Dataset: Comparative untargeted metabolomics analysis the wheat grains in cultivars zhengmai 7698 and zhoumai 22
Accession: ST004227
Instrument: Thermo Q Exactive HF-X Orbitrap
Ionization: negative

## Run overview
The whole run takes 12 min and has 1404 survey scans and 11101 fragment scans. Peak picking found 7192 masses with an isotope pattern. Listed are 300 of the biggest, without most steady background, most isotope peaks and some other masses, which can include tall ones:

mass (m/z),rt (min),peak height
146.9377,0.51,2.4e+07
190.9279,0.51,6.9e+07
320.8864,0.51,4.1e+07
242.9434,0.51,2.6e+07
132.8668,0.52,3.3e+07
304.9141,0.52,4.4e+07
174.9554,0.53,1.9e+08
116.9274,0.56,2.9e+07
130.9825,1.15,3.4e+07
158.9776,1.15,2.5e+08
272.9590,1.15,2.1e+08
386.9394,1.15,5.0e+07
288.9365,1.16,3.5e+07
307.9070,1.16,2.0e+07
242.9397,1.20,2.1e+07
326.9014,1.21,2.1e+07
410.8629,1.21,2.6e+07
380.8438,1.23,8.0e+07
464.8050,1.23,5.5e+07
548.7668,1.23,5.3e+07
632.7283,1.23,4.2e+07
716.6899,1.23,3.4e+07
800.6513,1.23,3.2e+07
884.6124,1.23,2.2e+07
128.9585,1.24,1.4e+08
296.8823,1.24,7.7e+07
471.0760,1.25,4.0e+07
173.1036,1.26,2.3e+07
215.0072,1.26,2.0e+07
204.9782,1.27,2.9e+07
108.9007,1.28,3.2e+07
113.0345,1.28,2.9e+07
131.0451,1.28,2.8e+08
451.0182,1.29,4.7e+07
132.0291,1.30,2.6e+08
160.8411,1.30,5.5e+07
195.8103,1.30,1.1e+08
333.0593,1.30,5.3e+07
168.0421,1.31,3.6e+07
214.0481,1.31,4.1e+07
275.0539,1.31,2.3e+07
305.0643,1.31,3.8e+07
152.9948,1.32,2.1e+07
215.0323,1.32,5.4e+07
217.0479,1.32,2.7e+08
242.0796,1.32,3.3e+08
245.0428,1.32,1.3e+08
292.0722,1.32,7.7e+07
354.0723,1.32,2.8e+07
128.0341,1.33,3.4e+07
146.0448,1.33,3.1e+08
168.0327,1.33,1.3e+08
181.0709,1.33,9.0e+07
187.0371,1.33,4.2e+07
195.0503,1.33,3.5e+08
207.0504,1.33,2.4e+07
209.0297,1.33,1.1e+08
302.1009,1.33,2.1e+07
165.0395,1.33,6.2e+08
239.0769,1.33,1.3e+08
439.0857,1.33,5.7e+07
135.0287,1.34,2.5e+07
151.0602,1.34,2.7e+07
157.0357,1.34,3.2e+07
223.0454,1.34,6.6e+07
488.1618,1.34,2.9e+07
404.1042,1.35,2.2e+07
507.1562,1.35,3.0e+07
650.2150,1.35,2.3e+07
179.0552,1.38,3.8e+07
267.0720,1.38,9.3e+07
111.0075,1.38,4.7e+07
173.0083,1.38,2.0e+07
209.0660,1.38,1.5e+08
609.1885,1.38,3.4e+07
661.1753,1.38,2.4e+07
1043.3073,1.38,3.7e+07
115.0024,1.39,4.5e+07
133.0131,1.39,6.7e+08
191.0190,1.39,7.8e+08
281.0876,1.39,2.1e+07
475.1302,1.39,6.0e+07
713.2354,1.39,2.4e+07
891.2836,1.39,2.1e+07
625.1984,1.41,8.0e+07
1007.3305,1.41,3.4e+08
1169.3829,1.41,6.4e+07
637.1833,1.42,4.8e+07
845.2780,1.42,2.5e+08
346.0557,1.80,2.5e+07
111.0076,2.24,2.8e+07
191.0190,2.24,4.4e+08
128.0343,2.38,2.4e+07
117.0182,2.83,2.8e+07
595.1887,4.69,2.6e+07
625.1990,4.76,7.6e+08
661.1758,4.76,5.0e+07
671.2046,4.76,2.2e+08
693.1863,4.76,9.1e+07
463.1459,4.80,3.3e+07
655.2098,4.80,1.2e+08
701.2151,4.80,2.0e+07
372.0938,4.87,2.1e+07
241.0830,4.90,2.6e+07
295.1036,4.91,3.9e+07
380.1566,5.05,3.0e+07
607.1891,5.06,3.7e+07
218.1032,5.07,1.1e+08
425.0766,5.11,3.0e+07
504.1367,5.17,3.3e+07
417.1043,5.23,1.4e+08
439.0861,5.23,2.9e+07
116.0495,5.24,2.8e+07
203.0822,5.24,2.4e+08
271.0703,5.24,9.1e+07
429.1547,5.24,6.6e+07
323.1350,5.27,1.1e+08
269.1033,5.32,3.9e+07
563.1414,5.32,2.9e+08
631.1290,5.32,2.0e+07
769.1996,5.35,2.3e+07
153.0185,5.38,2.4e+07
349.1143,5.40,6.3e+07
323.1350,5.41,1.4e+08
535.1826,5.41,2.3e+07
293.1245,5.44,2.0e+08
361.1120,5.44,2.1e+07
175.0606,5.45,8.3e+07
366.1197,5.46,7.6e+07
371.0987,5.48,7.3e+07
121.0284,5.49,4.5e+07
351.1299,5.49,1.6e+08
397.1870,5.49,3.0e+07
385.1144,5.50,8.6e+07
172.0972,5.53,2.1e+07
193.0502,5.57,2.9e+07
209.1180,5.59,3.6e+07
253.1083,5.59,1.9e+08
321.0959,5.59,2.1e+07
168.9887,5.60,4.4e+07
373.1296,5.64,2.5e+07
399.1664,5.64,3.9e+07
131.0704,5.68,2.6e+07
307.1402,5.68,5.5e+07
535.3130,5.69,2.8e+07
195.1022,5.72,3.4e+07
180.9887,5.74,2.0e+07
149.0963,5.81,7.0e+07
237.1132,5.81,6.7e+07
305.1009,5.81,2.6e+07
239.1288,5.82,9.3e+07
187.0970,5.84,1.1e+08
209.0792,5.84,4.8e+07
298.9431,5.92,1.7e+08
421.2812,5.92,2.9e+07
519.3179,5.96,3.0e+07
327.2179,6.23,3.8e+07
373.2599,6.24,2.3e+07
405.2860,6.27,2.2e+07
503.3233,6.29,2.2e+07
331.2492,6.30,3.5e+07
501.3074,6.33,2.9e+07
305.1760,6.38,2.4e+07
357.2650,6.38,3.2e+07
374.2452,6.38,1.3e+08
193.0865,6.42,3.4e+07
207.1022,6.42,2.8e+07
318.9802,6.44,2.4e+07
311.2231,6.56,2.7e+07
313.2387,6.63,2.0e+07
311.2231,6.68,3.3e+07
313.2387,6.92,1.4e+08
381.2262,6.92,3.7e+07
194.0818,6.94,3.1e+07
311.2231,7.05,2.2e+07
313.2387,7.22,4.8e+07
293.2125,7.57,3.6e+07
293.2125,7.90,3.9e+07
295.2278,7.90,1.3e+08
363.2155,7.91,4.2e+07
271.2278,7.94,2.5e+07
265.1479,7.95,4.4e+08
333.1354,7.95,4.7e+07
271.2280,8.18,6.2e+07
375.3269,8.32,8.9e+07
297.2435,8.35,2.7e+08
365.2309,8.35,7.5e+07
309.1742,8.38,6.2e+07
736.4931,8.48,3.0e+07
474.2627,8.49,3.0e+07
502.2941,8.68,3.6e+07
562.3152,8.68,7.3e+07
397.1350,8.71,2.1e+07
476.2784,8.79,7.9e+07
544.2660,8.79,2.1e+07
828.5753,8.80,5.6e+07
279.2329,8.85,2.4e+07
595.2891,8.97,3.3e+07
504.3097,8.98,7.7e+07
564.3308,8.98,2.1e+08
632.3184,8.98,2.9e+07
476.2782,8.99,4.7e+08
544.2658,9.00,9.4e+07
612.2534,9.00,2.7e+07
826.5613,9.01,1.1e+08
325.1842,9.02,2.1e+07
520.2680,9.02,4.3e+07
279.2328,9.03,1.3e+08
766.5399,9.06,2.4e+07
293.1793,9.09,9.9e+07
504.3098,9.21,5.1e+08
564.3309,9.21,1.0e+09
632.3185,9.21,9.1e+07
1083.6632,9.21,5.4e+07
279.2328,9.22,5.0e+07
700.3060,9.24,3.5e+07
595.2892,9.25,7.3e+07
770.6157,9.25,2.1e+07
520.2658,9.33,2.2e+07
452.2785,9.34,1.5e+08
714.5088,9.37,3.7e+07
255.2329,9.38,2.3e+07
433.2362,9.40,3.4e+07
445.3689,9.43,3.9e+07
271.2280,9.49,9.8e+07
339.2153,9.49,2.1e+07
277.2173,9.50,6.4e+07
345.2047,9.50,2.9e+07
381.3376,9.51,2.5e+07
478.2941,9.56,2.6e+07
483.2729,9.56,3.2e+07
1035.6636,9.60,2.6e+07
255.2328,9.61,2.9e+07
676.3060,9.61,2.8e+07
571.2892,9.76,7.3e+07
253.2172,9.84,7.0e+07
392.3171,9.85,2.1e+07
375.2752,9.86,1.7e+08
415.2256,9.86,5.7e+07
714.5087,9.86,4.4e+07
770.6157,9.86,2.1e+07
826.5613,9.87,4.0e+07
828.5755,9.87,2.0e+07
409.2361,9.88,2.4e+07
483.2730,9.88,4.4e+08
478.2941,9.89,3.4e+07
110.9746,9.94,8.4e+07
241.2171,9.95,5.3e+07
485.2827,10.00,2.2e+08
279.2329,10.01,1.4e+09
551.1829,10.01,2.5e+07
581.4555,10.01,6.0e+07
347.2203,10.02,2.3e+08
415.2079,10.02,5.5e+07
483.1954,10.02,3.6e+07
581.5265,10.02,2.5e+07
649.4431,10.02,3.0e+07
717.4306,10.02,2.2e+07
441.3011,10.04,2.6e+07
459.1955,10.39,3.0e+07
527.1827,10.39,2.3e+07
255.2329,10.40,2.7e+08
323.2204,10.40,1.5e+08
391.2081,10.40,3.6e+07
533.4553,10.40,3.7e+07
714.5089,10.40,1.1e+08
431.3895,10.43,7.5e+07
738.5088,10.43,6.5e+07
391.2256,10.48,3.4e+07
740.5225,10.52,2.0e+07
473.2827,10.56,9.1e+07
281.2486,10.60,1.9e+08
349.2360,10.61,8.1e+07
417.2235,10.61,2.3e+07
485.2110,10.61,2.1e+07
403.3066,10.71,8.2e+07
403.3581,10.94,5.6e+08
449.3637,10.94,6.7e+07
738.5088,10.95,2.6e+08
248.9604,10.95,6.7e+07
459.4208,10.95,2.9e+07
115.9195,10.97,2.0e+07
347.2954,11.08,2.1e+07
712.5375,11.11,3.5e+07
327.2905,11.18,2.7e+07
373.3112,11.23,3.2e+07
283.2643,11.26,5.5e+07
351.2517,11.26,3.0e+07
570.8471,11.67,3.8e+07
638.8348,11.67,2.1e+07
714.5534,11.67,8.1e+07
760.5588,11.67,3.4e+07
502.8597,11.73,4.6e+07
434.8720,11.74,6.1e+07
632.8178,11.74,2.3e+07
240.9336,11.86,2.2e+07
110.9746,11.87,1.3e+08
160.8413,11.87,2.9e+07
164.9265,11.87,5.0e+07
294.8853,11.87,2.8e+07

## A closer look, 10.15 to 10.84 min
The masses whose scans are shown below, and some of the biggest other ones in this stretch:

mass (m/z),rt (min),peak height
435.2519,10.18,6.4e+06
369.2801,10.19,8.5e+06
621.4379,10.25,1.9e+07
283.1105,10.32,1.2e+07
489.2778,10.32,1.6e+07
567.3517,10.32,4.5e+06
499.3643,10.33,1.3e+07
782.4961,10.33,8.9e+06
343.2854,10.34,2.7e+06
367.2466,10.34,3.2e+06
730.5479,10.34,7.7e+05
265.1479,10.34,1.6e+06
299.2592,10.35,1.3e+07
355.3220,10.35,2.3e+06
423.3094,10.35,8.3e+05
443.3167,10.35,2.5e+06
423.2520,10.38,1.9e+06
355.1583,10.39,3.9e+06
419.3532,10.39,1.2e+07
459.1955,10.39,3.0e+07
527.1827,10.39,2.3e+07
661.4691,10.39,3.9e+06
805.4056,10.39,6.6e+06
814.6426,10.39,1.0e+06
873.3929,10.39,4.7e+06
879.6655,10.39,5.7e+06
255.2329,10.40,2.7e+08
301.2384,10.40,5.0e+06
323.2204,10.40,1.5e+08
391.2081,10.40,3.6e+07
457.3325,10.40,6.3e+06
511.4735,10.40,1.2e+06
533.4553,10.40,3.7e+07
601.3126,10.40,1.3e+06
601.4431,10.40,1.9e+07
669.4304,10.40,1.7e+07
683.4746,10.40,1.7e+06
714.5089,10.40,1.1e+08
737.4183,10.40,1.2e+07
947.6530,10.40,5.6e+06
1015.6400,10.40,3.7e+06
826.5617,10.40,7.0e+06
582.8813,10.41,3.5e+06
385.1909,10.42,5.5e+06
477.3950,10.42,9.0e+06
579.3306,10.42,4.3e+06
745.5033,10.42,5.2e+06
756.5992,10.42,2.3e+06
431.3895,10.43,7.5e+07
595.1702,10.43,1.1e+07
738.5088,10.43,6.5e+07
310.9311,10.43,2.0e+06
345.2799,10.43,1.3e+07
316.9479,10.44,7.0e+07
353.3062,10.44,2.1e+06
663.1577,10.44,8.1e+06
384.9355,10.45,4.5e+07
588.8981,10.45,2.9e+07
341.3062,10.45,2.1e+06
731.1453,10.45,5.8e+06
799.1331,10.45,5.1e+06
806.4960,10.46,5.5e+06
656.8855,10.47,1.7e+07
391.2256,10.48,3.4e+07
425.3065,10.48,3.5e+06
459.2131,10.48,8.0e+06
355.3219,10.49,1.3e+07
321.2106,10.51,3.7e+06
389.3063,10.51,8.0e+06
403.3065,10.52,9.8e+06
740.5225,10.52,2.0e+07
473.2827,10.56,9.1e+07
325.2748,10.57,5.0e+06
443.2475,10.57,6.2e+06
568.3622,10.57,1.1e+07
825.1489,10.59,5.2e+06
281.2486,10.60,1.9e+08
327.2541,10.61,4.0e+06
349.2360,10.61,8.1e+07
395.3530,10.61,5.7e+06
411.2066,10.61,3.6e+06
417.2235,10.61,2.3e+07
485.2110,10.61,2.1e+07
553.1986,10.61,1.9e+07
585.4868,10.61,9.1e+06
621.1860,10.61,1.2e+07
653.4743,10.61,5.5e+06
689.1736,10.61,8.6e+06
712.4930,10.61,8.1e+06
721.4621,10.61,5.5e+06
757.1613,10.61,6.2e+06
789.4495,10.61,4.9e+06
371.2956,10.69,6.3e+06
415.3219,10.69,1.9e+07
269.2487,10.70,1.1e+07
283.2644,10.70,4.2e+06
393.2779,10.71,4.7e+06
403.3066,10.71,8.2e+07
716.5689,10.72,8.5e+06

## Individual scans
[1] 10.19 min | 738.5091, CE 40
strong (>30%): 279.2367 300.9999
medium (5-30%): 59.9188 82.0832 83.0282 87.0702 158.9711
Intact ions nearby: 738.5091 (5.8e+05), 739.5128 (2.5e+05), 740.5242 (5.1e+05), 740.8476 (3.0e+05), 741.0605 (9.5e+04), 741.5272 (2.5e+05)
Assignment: Best ion formula, uncertain: C41H73NO8P-.

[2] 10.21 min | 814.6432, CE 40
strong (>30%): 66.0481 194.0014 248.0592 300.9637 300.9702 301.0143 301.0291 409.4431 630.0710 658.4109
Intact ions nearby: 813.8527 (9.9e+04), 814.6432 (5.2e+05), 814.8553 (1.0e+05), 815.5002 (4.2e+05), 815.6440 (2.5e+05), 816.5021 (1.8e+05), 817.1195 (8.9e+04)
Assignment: Best ion formula, uncertain: C46H88NO10-. This scan alone may not settle the call. Some main peaks are unassigned, so the spectrum may be mixed.

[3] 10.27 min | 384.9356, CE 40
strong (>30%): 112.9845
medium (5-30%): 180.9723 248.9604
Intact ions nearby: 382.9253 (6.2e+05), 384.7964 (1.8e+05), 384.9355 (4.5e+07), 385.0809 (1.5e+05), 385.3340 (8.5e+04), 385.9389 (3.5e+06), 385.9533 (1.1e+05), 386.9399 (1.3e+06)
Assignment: Likely salt cluster ion: C6O6F9Na2-. Estimated probability 0.96.

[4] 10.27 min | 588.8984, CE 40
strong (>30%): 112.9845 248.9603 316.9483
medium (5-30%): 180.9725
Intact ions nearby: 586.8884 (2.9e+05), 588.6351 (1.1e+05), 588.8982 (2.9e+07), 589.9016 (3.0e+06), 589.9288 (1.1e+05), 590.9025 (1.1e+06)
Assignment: Reads as inorganic or metal-containing ion. Estimated probability 0.80.

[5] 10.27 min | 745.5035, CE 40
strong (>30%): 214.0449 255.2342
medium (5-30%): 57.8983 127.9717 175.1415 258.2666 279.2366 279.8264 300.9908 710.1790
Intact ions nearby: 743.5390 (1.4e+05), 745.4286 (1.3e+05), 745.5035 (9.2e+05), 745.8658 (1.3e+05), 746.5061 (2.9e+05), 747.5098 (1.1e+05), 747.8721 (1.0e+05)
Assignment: Ion formula C40H74O10P-; adduct and structure open. This scan alone may not settle the call.

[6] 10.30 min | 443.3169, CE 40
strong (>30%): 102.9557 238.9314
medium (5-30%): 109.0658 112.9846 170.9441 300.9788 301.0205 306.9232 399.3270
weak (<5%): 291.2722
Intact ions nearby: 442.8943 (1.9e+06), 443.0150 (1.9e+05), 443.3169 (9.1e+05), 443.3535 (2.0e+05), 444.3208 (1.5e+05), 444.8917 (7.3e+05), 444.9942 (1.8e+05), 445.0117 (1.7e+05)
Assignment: Best ion formula, uncertain: C28H43O4-. This scan alone may not settle the call. Some main peaks are unassigned, so the spectrum may be mixed. The spectrum may be mixed.

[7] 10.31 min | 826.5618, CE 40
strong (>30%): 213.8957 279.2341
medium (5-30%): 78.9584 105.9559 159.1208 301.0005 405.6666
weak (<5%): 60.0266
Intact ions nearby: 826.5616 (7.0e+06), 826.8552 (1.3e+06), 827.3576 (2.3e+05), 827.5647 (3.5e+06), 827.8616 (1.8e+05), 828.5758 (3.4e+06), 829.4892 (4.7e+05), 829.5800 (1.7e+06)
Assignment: Best ion formula, uncertain: C45H81NO10P-. Some main peaks are unassigned, so the spectrum may be mixed.

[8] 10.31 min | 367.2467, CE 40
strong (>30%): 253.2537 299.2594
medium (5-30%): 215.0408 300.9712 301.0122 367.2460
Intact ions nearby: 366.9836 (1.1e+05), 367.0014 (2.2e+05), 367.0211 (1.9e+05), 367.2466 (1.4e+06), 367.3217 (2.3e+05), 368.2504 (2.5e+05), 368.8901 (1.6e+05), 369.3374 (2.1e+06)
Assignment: Best ion formula, uncertain: C21H35O5-.

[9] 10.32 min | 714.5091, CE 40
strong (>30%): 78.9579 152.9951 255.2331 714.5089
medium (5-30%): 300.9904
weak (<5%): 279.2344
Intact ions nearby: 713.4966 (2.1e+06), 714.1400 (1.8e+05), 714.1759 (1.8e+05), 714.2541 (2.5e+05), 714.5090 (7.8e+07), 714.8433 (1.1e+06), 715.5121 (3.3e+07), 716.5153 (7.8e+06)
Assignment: Ion formula C39H73NO8P-; adduct and structure open.

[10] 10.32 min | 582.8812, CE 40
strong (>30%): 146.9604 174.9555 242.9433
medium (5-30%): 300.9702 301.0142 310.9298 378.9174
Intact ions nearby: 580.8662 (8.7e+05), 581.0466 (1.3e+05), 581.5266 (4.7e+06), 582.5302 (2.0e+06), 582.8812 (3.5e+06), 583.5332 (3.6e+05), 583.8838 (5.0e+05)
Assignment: Reads as inorganic or metal-containing ion. Estimated probability 0.80.

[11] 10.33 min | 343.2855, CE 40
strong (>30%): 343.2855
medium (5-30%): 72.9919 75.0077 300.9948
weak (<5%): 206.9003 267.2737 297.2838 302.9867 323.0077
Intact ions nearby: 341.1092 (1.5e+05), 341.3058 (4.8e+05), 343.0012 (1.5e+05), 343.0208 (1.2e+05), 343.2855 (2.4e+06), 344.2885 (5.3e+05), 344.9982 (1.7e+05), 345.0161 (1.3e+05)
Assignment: Unknown.

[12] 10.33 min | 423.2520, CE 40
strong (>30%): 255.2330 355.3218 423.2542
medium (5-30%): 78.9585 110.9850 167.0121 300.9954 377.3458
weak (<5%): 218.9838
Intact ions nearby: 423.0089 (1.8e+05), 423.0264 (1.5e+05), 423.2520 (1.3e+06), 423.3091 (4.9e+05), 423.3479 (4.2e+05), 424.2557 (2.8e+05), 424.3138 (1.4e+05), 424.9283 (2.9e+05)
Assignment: Best ion formula, uncertain: C20H40O7P-. This scan alone may not settle the call.

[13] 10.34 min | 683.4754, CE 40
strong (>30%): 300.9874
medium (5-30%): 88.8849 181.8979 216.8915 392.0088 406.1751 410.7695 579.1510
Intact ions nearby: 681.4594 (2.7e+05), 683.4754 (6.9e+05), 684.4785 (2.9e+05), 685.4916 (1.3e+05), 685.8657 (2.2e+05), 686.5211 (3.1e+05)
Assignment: Tentative formulas, best first: C37H68N2O7P-, score 0.09.

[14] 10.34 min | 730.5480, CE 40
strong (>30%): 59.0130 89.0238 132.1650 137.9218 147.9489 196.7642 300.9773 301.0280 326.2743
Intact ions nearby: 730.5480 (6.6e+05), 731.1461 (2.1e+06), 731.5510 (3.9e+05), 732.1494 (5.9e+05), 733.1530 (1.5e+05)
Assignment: Best ion formula, uncertain: C40H76NO10-. Some main peaks are unassigned, so the spectrum may be mixed. The spectrum may be mixed.

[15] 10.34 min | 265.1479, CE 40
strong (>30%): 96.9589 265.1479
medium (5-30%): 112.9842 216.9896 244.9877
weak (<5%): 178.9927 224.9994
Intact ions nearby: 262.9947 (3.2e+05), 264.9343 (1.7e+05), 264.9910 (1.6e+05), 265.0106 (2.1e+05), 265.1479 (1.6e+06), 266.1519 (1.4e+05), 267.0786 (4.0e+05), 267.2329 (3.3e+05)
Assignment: Tentative formulas, best first: C12H25O4S-, score 0.25.

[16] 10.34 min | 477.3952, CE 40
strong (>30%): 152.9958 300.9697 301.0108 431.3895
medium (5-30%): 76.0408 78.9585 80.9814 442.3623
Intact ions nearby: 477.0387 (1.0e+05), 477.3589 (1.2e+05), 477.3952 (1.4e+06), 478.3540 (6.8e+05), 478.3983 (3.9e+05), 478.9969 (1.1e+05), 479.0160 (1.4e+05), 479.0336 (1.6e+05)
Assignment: Ion formula C30H53O4-; adduct and structure open. This ion alone may not settle the call.

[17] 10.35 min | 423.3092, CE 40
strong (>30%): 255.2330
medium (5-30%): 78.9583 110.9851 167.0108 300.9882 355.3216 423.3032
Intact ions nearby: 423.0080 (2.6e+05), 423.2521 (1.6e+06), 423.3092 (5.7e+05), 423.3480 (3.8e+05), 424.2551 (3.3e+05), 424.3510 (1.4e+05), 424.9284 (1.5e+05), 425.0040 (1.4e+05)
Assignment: Best ion formula, uncertain: C23H44NaO5-. This ion alone may not settle the call. The spectrum may be mixed.

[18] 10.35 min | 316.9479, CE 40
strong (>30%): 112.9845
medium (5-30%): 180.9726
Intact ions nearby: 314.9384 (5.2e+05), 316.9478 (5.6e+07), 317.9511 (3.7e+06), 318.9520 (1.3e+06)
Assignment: Likely salt cluster ion: C5HO6F6Na2-. Estimated probability 0.95.

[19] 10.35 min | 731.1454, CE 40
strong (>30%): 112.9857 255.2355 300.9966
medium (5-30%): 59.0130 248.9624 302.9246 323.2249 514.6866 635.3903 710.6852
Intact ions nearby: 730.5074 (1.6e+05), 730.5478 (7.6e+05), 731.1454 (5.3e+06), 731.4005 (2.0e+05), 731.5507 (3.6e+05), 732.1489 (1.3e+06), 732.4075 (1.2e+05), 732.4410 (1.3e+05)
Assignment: No confident match or formula.

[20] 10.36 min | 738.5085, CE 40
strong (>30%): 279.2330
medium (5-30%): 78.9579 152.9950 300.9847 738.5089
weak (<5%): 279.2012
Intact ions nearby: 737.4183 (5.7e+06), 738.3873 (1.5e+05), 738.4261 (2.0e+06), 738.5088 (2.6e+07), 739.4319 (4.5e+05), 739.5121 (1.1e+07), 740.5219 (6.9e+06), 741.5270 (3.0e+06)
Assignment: Best ion formula, uncertain: C41H73NO8P-. This scan alone may not settle the call.

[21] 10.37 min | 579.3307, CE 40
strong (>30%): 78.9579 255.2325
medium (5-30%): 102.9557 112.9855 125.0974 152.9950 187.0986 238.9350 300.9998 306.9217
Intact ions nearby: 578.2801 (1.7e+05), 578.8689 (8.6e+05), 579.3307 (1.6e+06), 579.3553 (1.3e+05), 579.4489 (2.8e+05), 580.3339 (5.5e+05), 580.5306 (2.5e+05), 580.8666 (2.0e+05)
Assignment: Best ion formula, uncertain: C28H52O10P-. Estimated probability 0.73.
Annotated peaks:
78.9579: O3P-
152.9950: C3H6O5P-

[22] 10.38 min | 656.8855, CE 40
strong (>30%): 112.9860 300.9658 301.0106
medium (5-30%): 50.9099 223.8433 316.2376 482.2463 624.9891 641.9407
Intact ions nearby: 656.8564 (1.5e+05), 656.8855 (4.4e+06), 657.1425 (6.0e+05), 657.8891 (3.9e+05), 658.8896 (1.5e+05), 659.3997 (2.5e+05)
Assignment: Reads as inorganic or metal-containing ion. Estimated probability 0.80.

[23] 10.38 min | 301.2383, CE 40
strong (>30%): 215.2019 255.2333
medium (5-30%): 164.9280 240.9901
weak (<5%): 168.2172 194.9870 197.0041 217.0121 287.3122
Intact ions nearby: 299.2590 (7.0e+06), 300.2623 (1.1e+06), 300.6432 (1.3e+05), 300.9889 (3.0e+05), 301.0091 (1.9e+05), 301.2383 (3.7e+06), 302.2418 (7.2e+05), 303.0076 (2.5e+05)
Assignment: Ion formula C17H33O4-; adduct and structure open.

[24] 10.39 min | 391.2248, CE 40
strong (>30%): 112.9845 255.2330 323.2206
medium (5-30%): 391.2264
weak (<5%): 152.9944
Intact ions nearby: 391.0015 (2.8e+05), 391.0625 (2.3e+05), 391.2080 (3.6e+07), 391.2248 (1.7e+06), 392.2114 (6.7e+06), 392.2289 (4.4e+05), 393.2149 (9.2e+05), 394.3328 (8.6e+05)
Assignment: Best ion formula, uncertain: C19H36O6P-. This scan alone may not settle the call. The spectrum may be mixed.

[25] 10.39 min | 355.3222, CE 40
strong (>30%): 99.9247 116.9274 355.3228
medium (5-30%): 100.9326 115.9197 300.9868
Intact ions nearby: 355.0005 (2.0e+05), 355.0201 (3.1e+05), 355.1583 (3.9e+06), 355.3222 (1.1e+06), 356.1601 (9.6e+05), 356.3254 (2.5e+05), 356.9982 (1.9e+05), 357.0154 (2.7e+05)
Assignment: Best ion formula, uncertain: C22H43O3-. The spectrum may be mixed.

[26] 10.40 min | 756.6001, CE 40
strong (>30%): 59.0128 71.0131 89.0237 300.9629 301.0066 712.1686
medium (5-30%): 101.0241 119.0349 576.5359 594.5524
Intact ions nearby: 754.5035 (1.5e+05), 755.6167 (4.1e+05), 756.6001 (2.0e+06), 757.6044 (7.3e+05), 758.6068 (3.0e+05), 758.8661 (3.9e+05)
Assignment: Best ion formula, uncertain: C43H82NO9-. This scan alone may not settle the call. Some main peaks are unassigned, so the spectrum may be mixed.

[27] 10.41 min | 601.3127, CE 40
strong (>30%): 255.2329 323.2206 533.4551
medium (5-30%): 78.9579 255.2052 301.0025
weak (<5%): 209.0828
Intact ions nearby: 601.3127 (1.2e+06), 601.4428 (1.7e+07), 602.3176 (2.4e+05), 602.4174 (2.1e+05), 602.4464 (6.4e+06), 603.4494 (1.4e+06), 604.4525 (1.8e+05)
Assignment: Best ion formula, uncertain: C28H51NaO10P-. This ion alone may not settle the call. The spectrum may be mixed.

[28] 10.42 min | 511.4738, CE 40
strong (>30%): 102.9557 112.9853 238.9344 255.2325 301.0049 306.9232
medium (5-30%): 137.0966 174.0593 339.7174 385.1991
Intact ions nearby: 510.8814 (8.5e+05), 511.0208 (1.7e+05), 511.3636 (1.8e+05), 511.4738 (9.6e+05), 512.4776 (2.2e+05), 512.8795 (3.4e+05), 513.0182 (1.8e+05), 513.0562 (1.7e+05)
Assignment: Elutes with scan 23, and the two masses fit one molecule, C16H32O2, as [M+HCOO]- there and [2M-H]- here. The ion is then C32H63O4-.

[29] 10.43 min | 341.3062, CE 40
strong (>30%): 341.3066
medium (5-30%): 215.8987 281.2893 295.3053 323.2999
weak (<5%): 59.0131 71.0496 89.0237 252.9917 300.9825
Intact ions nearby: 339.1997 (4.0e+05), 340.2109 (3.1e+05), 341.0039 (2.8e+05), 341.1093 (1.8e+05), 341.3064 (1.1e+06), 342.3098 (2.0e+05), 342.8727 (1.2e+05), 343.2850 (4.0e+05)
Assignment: No confident match or formula.

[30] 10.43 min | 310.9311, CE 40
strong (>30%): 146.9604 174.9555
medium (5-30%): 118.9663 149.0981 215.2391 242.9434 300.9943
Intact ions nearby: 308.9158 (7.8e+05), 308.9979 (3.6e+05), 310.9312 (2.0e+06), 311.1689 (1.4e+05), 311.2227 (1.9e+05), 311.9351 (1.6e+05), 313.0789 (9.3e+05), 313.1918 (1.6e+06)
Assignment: Reads as inorganic or metal-containing ion. Estimated probability 0.80.

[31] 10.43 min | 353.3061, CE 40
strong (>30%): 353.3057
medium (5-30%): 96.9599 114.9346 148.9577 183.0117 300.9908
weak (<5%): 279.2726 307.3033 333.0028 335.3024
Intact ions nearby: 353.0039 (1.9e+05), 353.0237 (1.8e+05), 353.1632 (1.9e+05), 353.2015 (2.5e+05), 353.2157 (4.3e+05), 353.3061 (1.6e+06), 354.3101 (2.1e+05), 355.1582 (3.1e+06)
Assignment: Unknown.

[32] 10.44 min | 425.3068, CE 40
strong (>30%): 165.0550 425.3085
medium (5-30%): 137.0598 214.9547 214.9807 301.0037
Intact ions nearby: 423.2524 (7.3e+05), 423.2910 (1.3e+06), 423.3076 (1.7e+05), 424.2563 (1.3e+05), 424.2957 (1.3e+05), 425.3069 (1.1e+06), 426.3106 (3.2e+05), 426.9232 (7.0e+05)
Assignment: Best ion formula, uncertain: C28H41O3-. This ion alone may not settle the call. Estimated probability 0.64.
Annotated peaks:
137.0598: C8H9O2-
165.0550: C9H9O3-

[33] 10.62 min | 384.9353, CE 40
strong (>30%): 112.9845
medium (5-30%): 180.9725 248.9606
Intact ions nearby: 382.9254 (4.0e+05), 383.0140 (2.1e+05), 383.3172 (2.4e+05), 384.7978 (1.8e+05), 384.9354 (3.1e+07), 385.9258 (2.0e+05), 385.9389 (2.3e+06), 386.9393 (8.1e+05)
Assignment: Likely salt cluster ion: C6O6F9Na2-. Estimated probability 0.96.

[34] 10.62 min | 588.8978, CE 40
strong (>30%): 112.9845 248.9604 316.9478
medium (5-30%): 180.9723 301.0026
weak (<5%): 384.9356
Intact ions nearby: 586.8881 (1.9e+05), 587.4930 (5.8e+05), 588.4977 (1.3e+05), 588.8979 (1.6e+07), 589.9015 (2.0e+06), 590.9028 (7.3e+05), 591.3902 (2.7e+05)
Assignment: Reads as inorganic or metal-containing ion. Estimated probability 0.80.

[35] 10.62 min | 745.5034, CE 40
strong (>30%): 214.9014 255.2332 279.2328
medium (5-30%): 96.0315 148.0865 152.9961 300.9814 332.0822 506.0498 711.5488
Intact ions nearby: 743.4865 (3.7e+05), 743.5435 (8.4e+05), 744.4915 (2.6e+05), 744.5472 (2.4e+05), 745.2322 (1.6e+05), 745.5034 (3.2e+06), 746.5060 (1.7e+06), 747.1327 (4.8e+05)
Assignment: Ion formula C40H74O10P-; adduct and structure open.

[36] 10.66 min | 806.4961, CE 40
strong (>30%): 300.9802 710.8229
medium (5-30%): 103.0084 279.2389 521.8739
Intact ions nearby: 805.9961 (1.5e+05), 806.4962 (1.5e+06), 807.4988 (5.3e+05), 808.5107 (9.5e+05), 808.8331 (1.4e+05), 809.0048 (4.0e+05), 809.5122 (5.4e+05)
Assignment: Best ion formula, uncertain: C42H74NNaO10P-. This ion alone may not settle the call.

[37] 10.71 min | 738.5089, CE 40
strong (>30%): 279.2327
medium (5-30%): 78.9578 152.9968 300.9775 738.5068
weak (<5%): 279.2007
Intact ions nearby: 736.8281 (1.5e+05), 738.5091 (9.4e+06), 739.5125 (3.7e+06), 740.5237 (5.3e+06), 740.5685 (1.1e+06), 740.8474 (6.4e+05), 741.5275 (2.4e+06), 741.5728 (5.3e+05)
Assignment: Best ion formula, uncertain: C39H74NNaO8P-. This ion alone may not settle the call.

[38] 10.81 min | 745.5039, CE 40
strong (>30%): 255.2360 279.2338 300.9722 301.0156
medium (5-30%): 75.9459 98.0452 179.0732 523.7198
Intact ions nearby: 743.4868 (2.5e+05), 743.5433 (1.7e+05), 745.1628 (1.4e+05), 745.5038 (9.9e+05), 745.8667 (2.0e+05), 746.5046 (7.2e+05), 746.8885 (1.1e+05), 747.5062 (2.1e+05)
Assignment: Best ion formula, uncertain: C40H74O10P-. This scan alone may not settle the call. Some main peaks are unassigned, so the spectrum may be mixed.

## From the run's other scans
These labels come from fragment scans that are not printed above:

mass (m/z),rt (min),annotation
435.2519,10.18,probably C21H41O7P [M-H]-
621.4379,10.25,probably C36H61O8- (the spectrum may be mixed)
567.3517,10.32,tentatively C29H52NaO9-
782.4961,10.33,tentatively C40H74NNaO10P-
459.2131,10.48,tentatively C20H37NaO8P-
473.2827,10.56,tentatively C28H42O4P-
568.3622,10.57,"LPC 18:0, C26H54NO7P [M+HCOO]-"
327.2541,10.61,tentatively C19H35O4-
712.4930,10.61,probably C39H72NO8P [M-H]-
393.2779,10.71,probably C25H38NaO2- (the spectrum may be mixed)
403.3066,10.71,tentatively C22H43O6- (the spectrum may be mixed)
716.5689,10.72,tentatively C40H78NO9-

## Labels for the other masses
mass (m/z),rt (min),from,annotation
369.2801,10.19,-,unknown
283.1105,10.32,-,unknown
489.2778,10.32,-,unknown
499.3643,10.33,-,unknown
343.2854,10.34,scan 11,unknown
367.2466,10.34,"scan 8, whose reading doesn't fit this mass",unknown
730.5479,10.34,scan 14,tentatively C40H76NO10- (the spectrum may be mixed)
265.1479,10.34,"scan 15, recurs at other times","unknown (perhaps background, or a peak's tail)"
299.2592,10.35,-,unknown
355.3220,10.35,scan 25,tentatively C22H43O3- (the spectrum may be mixed)
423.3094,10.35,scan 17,tentatively C23H44NaO5- (the spectrum may be mixed)
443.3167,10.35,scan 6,tentatively C28H43O4- (the spectrum may be mixed)
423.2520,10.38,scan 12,tentatively C20H40O7P-
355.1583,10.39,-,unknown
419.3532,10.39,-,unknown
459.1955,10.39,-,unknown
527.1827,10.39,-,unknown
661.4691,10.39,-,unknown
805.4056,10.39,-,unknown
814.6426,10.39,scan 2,tentatively C46H88NO10- (the spectrum may be mixed)
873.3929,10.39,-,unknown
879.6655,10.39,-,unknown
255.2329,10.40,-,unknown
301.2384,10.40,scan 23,"probably C17H33O4-, which with 323.2204 and 511.4735 fits [M+HCOO]- of C16H32O2"
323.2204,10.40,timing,probably [M-H+HCOONa]- of the molecule that gives 301.2384 (C16H32O2)
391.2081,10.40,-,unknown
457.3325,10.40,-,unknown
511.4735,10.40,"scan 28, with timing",probably [2M-H]- of the molecule that gives 301.2384 (C16H32O2)
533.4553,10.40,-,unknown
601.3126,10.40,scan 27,tentatively C28H51NaO10P- (the spectrum may be mixed)
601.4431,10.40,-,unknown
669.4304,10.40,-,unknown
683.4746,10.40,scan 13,unknown
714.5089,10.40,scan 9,probably C39H73NO8P-
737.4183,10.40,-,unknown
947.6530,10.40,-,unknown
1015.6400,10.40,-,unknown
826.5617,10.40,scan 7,tentatively C45H81NO10P- (the spectrum may be mixed)
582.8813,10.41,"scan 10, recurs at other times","probably an inorganic or metal-containing ion (perhaps background, or a peak's tail)"
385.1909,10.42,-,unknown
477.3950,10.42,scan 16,probably C30H53O4-
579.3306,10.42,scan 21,tentatively C28H52O10P-
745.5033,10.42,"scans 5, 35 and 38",probably C40H74O10P-
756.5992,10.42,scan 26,tentatively C43H82NO9- (the spectrum may be mixed)
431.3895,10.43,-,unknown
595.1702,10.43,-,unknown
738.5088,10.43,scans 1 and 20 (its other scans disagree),tentatively C41H73NO8P-
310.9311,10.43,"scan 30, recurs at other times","probably an inorganic or metal-containing ion (perhaps background, or a peak's tail)"
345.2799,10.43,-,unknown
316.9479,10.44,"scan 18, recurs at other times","probably a salt cluster ion (perhaps background, or a peak's tail)"
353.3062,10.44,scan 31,unknown
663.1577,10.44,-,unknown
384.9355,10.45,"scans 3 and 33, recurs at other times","probably a salt cluster ion (perhaps background, or a peak's tail)"
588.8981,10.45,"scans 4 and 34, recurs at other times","probably an inorganic or metal-containing ion (perhaps background, or a peak's tail)"
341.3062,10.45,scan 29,unknown
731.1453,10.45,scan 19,unknown
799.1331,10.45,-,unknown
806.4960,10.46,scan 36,tentatively C42H74NNaO10P-
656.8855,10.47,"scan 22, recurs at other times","probably an inorganic or metal-containing ion (perhaps background, or a peak's tail)"
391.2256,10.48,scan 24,tentatively C19H36O6P- (the spectrum may be mixed)
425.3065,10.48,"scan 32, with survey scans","probably an isotope peak of 423.3096, and not the ion that its scan alone suggests"
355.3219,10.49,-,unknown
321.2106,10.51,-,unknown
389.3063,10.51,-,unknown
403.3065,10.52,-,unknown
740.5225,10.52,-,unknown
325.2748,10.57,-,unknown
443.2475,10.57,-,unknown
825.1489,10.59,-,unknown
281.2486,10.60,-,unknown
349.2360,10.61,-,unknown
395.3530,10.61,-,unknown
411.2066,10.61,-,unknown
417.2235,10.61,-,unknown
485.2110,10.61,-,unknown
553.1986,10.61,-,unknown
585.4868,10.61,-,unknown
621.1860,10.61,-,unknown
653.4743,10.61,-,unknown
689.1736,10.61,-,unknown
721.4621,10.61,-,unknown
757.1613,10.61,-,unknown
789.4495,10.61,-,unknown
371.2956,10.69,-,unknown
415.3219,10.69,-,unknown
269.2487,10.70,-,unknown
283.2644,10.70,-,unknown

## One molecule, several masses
- At 10.40 min, 3 masses probably come from one molecule, C16H32O2: 301.2384 [M+HCOO]-, 323.2204 [M-H+HCOONa]- and 511.4735 [2M-H]-.